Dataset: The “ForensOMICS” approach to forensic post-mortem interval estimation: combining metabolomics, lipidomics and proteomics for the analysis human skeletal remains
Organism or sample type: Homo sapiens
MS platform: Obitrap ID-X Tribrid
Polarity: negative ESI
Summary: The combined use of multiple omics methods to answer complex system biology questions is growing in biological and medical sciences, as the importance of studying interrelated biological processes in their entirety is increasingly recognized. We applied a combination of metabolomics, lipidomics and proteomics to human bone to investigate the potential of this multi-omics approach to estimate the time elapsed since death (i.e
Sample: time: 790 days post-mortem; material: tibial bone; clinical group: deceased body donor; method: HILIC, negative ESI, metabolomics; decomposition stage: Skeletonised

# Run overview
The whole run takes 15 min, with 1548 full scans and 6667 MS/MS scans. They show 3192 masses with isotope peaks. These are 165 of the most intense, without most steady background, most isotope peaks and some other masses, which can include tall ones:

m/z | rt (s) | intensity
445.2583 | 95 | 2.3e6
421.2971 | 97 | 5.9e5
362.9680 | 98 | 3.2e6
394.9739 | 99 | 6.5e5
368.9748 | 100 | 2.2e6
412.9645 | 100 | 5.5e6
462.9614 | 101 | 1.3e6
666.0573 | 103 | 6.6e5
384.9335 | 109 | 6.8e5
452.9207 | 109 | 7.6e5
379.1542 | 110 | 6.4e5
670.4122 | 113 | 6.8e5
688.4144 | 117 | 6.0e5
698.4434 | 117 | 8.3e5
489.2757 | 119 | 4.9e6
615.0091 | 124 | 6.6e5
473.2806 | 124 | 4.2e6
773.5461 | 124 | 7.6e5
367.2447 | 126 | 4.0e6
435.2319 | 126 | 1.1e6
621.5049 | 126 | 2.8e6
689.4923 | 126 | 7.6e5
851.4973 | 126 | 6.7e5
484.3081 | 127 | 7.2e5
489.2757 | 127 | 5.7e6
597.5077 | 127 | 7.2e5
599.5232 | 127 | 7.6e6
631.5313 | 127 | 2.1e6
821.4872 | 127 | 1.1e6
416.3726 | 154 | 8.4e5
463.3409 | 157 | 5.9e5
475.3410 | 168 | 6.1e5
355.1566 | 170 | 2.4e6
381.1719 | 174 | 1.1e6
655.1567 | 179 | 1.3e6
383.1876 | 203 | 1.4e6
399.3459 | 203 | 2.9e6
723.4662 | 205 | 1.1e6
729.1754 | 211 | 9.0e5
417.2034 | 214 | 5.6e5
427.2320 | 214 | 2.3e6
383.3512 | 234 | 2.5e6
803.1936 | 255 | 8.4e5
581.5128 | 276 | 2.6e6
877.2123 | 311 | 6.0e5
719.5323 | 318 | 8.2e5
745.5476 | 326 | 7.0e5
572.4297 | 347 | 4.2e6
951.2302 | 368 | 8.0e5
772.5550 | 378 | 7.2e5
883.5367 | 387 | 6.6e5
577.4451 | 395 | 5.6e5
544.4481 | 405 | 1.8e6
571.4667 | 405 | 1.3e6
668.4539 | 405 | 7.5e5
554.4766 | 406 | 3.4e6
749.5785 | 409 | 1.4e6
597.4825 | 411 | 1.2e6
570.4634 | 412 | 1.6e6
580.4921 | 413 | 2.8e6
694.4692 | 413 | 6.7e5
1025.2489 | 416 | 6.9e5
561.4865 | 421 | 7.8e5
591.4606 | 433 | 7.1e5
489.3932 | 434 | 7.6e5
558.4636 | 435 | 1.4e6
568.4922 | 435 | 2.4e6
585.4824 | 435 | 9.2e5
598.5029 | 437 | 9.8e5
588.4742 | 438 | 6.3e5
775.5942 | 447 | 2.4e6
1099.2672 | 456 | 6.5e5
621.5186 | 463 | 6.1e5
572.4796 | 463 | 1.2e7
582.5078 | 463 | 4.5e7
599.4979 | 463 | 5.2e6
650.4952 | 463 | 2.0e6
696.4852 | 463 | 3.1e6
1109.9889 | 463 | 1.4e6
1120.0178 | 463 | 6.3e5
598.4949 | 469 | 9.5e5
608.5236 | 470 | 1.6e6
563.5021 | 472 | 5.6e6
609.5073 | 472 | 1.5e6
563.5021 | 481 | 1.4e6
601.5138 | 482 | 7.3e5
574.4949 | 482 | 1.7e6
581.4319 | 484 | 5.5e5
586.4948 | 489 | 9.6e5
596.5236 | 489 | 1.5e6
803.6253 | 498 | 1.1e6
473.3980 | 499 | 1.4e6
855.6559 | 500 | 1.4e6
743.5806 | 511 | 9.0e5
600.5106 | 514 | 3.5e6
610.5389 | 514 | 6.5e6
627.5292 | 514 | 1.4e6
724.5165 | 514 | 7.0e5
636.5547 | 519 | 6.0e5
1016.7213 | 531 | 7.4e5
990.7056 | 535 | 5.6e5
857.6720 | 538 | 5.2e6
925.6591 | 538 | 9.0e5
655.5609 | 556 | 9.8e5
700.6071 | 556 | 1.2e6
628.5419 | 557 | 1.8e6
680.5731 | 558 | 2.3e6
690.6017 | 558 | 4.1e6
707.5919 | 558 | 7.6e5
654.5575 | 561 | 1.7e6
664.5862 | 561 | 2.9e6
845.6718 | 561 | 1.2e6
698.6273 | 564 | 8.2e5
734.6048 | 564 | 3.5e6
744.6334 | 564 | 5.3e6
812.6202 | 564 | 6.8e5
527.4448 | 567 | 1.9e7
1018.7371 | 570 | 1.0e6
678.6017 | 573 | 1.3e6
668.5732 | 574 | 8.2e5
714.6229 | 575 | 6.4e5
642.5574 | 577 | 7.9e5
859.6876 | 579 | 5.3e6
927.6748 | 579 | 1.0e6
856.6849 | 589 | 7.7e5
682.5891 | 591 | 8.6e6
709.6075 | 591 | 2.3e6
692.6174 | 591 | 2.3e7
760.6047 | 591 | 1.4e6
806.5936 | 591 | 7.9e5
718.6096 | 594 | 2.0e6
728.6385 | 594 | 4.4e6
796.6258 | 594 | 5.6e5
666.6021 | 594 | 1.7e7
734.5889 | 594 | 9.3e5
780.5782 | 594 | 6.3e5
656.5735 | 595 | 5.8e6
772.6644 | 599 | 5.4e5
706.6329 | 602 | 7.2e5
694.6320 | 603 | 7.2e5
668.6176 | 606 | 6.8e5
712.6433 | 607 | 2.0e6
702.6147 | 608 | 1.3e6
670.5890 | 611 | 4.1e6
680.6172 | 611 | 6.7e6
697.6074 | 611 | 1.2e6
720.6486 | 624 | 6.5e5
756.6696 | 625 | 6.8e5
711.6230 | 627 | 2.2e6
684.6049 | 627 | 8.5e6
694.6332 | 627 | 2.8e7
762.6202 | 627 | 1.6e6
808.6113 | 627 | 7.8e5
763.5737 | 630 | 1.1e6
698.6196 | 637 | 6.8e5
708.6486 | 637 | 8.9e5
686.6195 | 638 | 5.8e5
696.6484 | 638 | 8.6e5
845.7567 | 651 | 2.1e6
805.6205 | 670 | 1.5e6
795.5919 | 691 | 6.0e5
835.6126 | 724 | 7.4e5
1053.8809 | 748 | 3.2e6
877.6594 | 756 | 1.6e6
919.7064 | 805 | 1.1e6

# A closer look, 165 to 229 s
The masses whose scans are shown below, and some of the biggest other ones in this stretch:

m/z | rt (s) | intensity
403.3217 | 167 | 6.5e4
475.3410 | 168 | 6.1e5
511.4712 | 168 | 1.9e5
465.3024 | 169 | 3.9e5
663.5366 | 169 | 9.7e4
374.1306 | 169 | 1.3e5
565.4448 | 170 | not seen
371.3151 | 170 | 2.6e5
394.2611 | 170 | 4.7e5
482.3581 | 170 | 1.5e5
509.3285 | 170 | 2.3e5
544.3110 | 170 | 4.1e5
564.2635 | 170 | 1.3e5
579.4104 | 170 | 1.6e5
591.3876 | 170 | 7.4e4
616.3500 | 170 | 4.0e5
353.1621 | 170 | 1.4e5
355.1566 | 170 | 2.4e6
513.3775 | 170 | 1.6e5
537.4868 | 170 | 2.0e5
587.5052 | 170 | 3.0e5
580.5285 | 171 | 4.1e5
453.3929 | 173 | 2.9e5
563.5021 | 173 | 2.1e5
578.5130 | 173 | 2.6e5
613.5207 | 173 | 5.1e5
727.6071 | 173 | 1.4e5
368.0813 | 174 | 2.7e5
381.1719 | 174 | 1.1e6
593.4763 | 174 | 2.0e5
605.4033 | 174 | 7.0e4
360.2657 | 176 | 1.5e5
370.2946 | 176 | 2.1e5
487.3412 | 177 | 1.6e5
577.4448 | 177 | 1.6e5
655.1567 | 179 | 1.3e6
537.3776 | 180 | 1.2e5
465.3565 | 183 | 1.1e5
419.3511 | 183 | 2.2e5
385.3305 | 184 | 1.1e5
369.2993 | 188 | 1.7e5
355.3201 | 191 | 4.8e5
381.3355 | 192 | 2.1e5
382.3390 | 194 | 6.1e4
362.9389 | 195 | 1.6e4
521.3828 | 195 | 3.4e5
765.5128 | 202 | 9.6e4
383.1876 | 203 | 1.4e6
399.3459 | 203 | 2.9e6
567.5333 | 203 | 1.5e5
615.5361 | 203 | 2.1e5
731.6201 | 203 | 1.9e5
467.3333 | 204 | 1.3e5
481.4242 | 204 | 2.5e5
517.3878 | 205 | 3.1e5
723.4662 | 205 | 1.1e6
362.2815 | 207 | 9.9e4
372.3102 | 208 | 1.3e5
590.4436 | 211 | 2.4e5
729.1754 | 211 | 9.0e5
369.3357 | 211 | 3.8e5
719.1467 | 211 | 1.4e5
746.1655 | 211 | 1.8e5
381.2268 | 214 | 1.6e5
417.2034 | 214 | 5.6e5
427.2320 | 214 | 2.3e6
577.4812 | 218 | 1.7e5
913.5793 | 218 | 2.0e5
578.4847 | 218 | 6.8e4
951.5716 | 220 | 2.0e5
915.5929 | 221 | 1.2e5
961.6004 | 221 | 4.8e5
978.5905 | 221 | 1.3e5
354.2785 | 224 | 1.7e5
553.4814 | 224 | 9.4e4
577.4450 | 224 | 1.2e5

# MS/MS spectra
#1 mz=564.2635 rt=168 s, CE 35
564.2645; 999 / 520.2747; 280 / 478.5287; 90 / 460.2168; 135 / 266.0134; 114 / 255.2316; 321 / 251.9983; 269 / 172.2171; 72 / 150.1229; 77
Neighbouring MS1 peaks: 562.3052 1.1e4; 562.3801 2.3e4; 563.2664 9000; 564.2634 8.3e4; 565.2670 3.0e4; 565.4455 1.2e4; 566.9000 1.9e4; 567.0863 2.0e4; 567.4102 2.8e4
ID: Neutral losses: CO2 to 520.2747.

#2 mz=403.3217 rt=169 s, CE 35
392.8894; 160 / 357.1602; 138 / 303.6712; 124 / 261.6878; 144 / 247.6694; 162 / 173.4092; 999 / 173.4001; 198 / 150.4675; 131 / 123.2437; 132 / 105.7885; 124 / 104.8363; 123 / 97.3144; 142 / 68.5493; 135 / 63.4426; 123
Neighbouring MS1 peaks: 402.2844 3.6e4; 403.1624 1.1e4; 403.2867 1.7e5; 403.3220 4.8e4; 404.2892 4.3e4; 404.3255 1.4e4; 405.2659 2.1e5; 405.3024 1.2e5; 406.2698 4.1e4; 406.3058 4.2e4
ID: Ion formula probably C26H43O3-. This ion alone may not settle the call. Some main peaks are unassigned, so the spectrum may be mixed. The spectrum may be mixed.

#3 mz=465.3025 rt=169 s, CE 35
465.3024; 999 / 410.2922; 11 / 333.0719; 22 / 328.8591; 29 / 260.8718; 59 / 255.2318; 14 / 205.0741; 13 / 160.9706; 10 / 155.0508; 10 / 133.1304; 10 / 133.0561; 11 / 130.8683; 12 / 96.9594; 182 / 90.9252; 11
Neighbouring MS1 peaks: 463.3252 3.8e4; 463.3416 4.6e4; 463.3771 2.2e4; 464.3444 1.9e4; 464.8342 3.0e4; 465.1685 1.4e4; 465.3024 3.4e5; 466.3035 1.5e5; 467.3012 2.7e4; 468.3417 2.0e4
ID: [M-H]- of C27H46O4S; a weak lead is cholesterol sulfate, CC(C)CCCC(C)C1CCC2C3CC=C4CC(OS(=O)(=O)O)CCC4(C)C3CCC12C or something close to it.
Peaks:
96.9594 = HO4S-
155.0508 = C11H7O-
255.2318 = C16H31O2-
465.3024 = C27H45O4S- precursor
Ranked candidates for C27H46O4S [M-H]-:
cholesterol sulfate, CC(C)CCCC(C)C1CCC2C3CC=C4CC(OS(=O)(=O)O)CCC4(C)C3CCC12C 0.28
CC(CCC(C)(C)C)C1CCC2C3CC=C4CC(OS(=O)(=O)O)CCC4(C)C3CCC12C 0.03
none of these 0.69

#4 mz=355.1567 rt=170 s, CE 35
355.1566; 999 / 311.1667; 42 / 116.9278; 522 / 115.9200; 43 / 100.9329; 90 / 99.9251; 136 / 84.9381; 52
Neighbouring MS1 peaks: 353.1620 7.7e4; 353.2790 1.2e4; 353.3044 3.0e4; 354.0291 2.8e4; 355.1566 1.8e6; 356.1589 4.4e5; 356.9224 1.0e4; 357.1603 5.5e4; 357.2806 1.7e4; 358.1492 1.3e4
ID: Reads as iron adduct ion (FeC17H31O4-).

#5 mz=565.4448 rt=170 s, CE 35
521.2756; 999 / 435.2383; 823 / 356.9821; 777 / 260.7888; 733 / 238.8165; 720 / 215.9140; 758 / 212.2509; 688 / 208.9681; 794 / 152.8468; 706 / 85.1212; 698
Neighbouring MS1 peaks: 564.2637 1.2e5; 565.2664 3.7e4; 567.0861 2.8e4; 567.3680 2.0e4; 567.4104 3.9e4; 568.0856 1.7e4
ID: Ion formula probably C34H61O6-. A better scan would help confirm this. Some main peaks are unassigned, so the spectrum may be mixed.

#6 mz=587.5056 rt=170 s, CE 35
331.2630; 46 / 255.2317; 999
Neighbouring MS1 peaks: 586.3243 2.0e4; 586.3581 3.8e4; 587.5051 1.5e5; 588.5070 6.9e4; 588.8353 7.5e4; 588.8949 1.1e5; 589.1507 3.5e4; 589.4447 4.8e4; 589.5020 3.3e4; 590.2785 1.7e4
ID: Ion formula probably C38H67O4-. A better scan would help confirm this.
Peaks:
255.2317 = C16H31O2-
331.2630 = C22H35O2-

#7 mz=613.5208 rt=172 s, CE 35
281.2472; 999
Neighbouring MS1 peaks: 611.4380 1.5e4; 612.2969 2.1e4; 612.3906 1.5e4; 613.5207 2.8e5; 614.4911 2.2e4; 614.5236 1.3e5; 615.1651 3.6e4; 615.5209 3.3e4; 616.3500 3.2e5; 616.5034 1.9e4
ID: Ion formula probably C40H69O4-.
Peaks:
281.2472 = C18H33O2-

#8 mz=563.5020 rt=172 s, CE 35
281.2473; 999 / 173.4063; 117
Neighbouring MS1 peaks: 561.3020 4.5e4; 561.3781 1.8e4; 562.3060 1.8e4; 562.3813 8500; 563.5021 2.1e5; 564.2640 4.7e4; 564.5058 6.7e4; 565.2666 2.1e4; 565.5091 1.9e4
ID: Ion formula probably C36H67O4-.
Peaks:
281.2473 = C18H33O2-

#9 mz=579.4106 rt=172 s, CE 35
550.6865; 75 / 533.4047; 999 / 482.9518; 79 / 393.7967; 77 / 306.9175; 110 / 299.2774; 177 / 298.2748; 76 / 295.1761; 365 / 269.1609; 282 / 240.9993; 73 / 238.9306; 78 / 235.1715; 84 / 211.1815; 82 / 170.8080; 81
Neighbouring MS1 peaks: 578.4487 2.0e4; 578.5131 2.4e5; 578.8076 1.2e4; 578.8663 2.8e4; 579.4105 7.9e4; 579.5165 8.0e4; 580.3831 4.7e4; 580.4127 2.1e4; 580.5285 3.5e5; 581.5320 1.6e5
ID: Neutral losses: CH2O2 to 533.4047. Formula candidates: C31H55N4O6-, score 0.13. The spectrum may be mixed.

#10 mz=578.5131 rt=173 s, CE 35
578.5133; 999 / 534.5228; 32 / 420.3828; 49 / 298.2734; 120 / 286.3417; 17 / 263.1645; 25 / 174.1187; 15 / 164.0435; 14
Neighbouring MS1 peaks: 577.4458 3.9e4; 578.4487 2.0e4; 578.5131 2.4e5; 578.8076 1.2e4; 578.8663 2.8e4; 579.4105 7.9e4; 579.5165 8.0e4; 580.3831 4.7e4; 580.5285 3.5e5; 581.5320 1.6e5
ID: Tentatively the lipid Cer 36:2;O3 (C36H69NO4, [M-H]-).
Peaks:
263.1645 = C16H23O3-
298.2734 = C18H36NO2-
420.3828 = C27H50NO2- (loss of C9H18O2)
534.5228 = C35H68NO2- (loss of CO2)
578.5133 = C36H68NO4- precursor

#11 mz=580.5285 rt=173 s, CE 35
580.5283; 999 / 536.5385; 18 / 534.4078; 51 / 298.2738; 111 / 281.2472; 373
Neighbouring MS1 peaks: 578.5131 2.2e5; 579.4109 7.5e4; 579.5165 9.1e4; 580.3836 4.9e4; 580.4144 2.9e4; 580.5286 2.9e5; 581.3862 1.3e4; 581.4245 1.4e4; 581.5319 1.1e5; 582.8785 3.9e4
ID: Ion formula probably C36H70NO4-. A better scan would help confirm this.
Peaks:
281.2472 = C18H33O2-
298.2738 = C18H36NO2-
536.5385 = C35H70NO2- (loss of CO2)
580.5283 = C36H70NO4- precursor

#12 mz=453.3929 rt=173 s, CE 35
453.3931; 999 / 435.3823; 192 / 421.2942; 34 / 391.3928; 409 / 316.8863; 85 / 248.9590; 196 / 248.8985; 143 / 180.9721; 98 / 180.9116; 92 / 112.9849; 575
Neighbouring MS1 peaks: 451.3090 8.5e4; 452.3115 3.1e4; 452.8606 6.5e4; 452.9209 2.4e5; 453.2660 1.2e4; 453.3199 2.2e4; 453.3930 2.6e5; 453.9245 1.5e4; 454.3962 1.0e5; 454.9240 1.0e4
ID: Ion C28H53O4-, likely [M-H]- of C28H54O4; structure open. The spectrum may be mixed.

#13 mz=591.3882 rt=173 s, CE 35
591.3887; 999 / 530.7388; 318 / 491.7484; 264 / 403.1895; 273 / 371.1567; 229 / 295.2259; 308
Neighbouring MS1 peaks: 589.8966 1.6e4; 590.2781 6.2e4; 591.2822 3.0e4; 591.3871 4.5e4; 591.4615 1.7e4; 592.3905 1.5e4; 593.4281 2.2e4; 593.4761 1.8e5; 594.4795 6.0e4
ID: Ion formula probably C34H55O8-. A better scan would help confirm this. The spectrum may be mixed.

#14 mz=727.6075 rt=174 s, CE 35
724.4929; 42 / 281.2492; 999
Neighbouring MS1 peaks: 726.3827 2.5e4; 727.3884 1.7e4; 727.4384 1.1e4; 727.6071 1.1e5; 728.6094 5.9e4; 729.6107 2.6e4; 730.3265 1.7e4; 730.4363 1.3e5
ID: Formula candidates: C43H83O8-, score 0.43.

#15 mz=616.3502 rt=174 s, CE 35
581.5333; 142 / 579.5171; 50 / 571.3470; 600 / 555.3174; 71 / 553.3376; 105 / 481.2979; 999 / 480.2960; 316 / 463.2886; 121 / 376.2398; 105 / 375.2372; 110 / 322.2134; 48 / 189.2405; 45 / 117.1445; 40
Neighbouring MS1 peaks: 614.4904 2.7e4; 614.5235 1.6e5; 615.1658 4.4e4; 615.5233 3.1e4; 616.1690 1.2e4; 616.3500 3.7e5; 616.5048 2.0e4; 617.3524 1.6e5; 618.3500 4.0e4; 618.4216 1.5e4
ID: Formula candidates: C34H50NO9-, score 0.13.

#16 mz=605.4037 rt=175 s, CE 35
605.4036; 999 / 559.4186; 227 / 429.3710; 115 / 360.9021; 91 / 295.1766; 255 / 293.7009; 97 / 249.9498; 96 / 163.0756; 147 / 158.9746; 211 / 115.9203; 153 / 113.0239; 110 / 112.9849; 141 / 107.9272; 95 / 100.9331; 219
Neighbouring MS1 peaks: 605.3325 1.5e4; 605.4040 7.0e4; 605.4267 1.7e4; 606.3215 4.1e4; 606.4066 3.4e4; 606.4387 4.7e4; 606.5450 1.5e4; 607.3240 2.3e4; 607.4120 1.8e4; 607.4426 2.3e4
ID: Ion formula probably C35H57O8-. A better scan would help confirm this.

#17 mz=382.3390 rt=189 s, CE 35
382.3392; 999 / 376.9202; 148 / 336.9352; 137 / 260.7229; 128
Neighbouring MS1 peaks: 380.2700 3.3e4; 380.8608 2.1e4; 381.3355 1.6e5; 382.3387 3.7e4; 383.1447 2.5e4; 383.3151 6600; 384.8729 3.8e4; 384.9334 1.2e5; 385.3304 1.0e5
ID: Ion formula probably C24H45O3-. The selected precursor is its M+1 isotope peak.

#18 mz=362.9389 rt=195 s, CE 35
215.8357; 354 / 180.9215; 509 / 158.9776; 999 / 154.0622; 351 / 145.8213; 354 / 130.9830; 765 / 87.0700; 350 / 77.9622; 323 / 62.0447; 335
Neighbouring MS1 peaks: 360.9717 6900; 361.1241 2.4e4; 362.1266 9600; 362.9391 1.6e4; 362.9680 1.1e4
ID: Reads as inorganic or metal-containing ion.

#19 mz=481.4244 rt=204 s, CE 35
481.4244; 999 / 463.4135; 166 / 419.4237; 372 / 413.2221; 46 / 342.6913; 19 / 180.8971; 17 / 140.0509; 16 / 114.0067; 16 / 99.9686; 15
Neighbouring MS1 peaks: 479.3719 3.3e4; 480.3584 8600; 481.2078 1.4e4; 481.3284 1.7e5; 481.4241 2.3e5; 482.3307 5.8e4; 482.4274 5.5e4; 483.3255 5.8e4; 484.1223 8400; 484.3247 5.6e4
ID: Ion formula C30H57O4-; adduct and structure open. A better scan would help confirm this.
Peaks:
419.4237 = C29H55O- (loss of CH2O3)
463.4135 = C30H55O3- (loss of H2O)
481.4244 = C30H57O4- precursor
Ranked candidates for C30H58O4 [M-H]-:
Equisetolic acid, O=C(O)CCCCCCCCCCCCCCCCCCCCCCCCCCCCC(=O)O 0.12
13,14-Dimethyloctacosanedioic acid, CC(CCCCCCCCCCCCCC(=O)O)C(C)CCCCCCCCCCCC(=O)O 0.06
2-ethyl-2,3-dihexylhexadecanedioic acid, CCCCCCC(CCCCCCCCCCCCC(=O)O)C(CC)(CCCCCC)C(=O)O 0.03
none of these 0.79

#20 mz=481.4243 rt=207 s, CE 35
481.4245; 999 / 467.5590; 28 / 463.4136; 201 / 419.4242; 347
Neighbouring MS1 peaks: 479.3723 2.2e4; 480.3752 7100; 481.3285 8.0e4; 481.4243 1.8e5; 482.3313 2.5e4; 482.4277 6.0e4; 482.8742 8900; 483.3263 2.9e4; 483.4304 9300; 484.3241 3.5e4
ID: Ion formula C30H57O4-; adduct and structure open.
Peaks:
419.4242 = C29H55O- (loss of CH2O3)
463.4136 = C30H55O3- (loss of H2O)
481.4245 = C30H57O4- precursor

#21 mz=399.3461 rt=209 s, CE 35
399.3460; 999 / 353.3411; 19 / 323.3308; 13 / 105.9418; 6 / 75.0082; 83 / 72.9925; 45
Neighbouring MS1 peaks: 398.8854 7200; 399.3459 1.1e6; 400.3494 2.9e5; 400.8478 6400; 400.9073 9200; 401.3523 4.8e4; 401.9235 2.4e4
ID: Ion formula C24H47O4-; adduct and structure open.
Peaks:
72.9925 = C2HO3-
75.0082 = C2H3O3-
323.3308 = C22H43O- (loss of C2H4O3)
353.3411 = C23H45O2- (loss of CH2O2)
399.3460 = C24H47O4- precursor

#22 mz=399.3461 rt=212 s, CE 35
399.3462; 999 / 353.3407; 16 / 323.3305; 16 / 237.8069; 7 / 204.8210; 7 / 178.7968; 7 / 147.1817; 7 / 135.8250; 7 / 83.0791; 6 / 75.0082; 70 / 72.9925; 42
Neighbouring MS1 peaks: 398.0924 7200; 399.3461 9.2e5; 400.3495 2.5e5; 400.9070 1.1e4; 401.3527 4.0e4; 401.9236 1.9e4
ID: Ion formula C24H47O4-; adduct and structure open.
Peaks:
72.9925 = C2HO3-
75.0082 = C2H3O3-
323.3305 = C22H43O- (loss of C2H4O3)
353.3407 = C23H45O2- (loss of CH2O2)
399.3462 = C24H47O4- precursor

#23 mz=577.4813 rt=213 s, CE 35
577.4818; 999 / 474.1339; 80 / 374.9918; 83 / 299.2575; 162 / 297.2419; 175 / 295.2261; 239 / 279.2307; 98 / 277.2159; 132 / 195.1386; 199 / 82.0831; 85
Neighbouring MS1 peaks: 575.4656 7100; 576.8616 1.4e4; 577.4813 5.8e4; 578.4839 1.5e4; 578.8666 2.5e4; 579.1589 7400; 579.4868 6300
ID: Ion C36H65O5-, likely [M-H]- of C36H66O5; structure open. Class: Fatty Acyls.
Peaks:
195.1386 = C12H19O2-
277.2159 = C18H29O2-
279.2307 = C18H31O2-
295.2261 = C18H31O3-
297.2419 = C18H33O3-
299.2575 = C18H35O3-
577.4818 = C36H65O5- precursor
Ranked candidates for C36H66O5 [M-H]-:
12-(12-hydroxyoctadec-2-enoyloxy)octadec-9-enoic acid, CCCCCCC(O)CCCCCCCCC=CC(=O)OC(CC=CCCCCCCCC(=O)O)CCCCCC 0.06
CCCCCCC(CCCCCCCCCCC(=O)O)OC(=O)CCCCCCCC=CCC1OC1CCCCC (in silico) 0.06
CCCCCCCCCC(CCCCCCCC(=O)O)OC(=O)CCCCCCCC=CCC1OC1CCCCC (in silico) 0.03
none of these 0.85

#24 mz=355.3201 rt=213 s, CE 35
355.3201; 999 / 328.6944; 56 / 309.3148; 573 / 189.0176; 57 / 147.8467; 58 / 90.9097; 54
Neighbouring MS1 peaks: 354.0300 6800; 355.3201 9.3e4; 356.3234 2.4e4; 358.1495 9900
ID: Ion formula C22H43O3-; adduct and structure open. Class: Fatty Acyls.
Peaks:
309.3148 = C21H41O- (loss of CH2O2)
355.3201 = C22H43O3- precursor

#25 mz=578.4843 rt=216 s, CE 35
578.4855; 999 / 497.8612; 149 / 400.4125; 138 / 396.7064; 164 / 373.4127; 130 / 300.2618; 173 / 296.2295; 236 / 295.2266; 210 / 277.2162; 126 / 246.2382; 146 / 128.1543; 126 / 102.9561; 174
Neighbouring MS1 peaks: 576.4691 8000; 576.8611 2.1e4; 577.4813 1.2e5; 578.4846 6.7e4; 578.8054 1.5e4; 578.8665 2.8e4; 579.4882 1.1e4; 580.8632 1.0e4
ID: Ion formula probably C36H65O5-. The selected precursor is its M+1 isotope peak.

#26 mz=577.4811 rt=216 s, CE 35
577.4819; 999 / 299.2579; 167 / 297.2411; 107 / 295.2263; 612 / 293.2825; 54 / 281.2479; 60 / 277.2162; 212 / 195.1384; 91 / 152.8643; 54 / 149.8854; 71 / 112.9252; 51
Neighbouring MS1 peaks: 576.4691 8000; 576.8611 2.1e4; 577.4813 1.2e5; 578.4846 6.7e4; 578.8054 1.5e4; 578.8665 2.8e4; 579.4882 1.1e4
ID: Ion formula C36H65O5-; adduct and structure open. Class: Fatty Acyls.
Peaks:
195.1384 = C12H19O2-
277.2162 = C18H29O2-
281.2479 = C18H33O2-
293.2825 = C20H37O-
295.2263 = C18H31O3-
297.2411 = C18H33O3-
299.2579 = C18H35O3-
577.4819 = C36H65O5- precursor

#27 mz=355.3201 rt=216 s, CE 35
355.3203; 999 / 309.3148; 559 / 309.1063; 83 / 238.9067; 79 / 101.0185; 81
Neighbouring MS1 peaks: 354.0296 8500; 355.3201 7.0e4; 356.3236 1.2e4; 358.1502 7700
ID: Ion formula C22H43O3-; adduct and structure open.
Peaks:
309.3148 = C21H41O- (loss of CH2O2)
355.3203 = C22H43O3- precursor

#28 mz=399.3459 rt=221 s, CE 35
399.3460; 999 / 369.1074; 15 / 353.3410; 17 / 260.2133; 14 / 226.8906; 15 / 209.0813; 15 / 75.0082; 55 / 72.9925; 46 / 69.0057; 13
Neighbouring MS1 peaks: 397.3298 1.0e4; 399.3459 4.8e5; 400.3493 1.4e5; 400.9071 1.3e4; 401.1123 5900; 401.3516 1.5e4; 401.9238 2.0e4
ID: Ion formula C24H47O4-; adduct and structure open.
Peaks:
72.9925 = C2HO3-
75.0082 = C2H3O3-
353.3410 = C23H45O2- (loss of CH2O2)
399.3460 = C24H47O4- precursor

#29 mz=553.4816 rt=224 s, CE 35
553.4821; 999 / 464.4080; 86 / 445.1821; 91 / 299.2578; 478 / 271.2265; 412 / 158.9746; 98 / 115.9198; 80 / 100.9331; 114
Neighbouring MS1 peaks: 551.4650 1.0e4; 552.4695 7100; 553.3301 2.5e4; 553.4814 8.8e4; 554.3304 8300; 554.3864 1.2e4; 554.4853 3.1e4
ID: Ion C34H65O5-, likely [M-H]- of C34H66O5; structure open. Class: Fatty Acyls.
Peaks:
271.2265 = C16H31O3-
299.2578 = C18H35O3-
553.4821 = C34H65O5- precursor
Ranked candidates for C34H66O5 [M-H]-:
11-(11-hydroxyhexadecanoyloxy)octadecanoic acid, CCCCCCCC(CCCCCCCCCC(=O)O)OC(=O)CCCCCCCCCC(O)CCCCC 0.15
16-(18-hydroxyoctadecanoyloxy)hexadecanoic acid, O=C(O)CCCCCCCCCCCCCCCOC(=O)CCCCCCCCCCCCCCCCCO 0.09
CCCCCCCCCCCCCCCCC(OC(=O)CCCCCCCCCCCCCCCO)C(=O)O (in silico) 0.03
none of these 0.73

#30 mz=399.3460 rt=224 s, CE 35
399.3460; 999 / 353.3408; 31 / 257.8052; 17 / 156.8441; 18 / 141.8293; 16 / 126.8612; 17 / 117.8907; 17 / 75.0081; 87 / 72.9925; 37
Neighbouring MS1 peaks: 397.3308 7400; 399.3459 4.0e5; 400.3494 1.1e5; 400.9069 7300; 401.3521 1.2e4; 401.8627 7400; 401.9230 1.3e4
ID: Ion formula C24H47O4-; adduct and structure open.
Peaks:
72.9925 = C2HO3-
75.0081 = C2H3O3-
353.3408 = C23H45O2- (loss of CH2O2)
399.3460 = C24H47O4- precursor

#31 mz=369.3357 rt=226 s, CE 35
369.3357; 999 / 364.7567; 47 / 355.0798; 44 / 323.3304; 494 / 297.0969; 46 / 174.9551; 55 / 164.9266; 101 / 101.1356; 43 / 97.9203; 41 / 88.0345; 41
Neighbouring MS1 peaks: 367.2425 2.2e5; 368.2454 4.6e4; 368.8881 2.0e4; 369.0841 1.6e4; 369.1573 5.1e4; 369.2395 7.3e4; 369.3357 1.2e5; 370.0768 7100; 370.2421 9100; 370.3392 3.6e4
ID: Ion formula C23H45O3-; adduct and structure open. Class: Fatty Acyls.
Peaks:
323.3304 = C22H43O- (loss of CH2O2)
369.3357 = C23H45O3- precursor

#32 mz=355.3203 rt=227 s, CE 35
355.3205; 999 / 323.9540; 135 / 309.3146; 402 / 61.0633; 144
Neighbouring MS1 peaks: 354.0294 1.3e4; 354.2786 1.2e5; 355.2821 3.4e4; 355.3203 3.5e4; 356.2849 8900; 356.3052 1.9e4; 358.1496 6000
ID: Ion formula C22H43O3-; adduct and structure open. Class: Fatty Acyls.
Peaks:
309.3146 = C21H41O- (loss of CH2O2)
355.3205 = C22H43O3- precursor

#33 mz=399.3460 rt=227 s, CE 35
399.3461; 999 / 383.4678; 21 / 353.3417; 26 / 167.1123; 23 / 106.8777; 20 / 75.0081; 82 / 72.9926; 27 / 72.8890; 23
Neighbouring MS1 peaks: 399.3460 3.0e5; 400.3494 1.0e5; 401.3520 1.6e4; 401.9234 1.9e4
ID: Ion formula C24H47O4-; adduct and structure open.
Peaks:
72.9926 = C2HO3-
75.0081 = C2H3O3-
353.3417 = C23H45O2- (loss of CH2O2)
399.3461 = C24H47O4- precursor

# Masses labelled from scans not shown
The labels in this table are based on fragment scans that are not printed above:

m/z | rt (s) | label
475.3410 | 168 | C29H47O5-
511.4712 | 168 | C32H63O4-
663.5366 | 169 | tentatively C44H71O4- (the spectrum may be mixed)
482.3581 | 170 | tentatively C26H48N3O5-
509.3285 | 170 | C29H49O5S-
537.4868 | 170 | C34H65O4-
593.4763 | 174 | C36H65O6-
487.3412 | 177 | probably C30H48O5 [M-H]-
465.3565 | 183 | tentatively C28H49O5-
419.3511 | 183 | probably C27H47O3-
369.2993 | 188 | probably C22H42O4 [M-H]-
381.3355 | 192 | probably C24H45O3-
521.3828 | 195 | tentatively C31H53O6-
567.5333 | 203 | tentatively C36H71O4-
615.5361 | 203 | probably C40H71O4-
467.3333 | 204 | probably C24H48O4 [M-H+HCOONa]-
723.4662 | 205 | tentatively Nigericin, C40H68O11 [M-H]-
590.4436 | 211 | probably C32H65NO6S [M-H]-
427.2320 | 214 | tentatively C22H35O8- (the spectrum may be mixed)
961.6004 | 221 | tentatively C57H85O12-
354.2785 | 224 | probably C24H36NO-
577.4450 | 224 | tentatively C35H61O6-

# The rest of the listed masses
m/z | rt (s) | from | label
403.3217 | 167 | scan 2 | tentatively C26H43O3- (the spectrum may be mixed)
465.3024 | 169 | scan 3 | tentatively cholesterol sulfate or an isomer, C27H46O4S [M-H]-
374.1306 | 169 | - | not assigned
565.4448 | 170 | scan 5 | tentatively C34H61O6- (the spectrum may be mixed) (not in the survey scan, so doubtful)
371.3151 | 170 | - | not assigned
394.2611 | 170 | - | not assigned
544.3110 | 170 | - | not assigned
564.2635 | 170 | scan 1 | not assigned
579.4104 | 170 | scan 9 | not assigned
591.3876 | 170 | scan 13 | tentatively C34H55O8- (the spectrum may be mixed)
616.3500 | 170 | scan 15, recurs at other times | not assigned (perhaps background, or a peak's tail)
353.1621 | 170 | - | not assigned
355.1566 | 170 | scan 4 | probably an iron adduct ion
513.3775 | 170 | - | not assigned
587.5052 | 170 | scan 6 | tentatively C38H67O4-
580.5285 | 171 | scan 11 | tentatively C36H70NO4-
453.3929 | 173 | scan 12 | probably C28H54O4 [M-H]- (the spectrum may be mixed)
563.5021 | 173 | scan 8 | tentatively C36H67O4-
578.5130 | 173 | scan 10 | tentatively Cer 36:2;O3, C36H69NO4 [M-H]-
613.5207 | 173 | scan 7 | tentatively C40H69O4-
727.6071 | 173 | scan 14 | not assigned
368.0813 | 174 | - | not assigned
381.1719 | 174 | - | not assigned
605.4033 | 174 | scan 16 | tentatively C35H57O8-
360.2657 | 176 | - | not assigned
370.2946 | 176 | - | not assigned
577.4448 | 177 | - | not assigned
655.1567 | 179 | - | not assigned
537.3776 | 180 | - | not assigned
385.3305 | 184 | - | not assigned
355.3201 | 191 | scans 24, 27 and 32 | C22H43O3-
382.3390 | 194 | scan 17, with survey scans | probably an isotope peak of 381.3355
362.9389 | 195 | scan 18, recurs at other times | probably an inorganic or metal-containing ion (perhaps background, or a peak's tail)
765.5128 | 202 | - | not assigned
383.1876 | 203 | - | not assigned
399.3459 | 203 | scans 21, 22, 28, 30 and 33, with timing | probably [M-H]- of the molecule that gives 467.3333 (C24H48O4)
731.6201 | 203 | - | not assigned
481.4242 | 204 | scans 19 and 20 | probably C30H57O4-
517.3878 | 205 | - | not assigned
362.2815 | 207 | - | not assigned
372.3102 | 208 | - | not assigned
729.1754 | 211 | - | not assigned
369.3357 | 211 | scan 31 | C23H45O3-
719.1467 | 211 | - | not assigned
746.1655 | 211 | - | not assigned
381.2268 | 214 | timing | probably [M-H]- of the molecule that gives 427.2320 (tentatively C21H34O6)
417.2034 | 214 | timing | probably [M+Cl]- of the molecule that gives 427.2320 (tentatively C21H34O6)
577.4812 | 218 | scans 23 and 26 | probably C36H66O5 [M-H]-
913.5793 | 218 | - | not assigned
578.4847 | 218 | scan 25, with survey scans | probably an isotope peak of 577.4812
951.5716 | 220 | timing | probably [M+Cl]- of the molecule that gives 961.6004 (tentatively C56H84O10)
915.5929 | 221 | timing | probably [M-H]- of the molecule that gives 961.6004 (tentatively C56H84O10)
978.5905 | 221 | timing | probably [M+NO3]- of the molecule that gives 961.6004 (tentatively C56H84O10)
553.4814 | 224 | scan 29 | probably C34H66O5 [M-H]-

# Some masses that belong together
- At 204 s, 2 masses probably come from one molecule, C24H48O4: 467.3333 [M-H+HCOONa]- and 399.3459 [M-H]-.
- At 214 s, 3 masses probably come from one molecule, C21H34O6: 427.2320 [M+HCOO]-, 381.2268 [M-H]- and 417.2034 [M+Cl]-.
- At 221 s, 4 masses probably come from one molecule, C56H84O10: 961.6004 [M+HCOO]-, 915.5929 [M-H]-, 951.5716 [M+Cl]- and 978.5905 [M+NO3]-.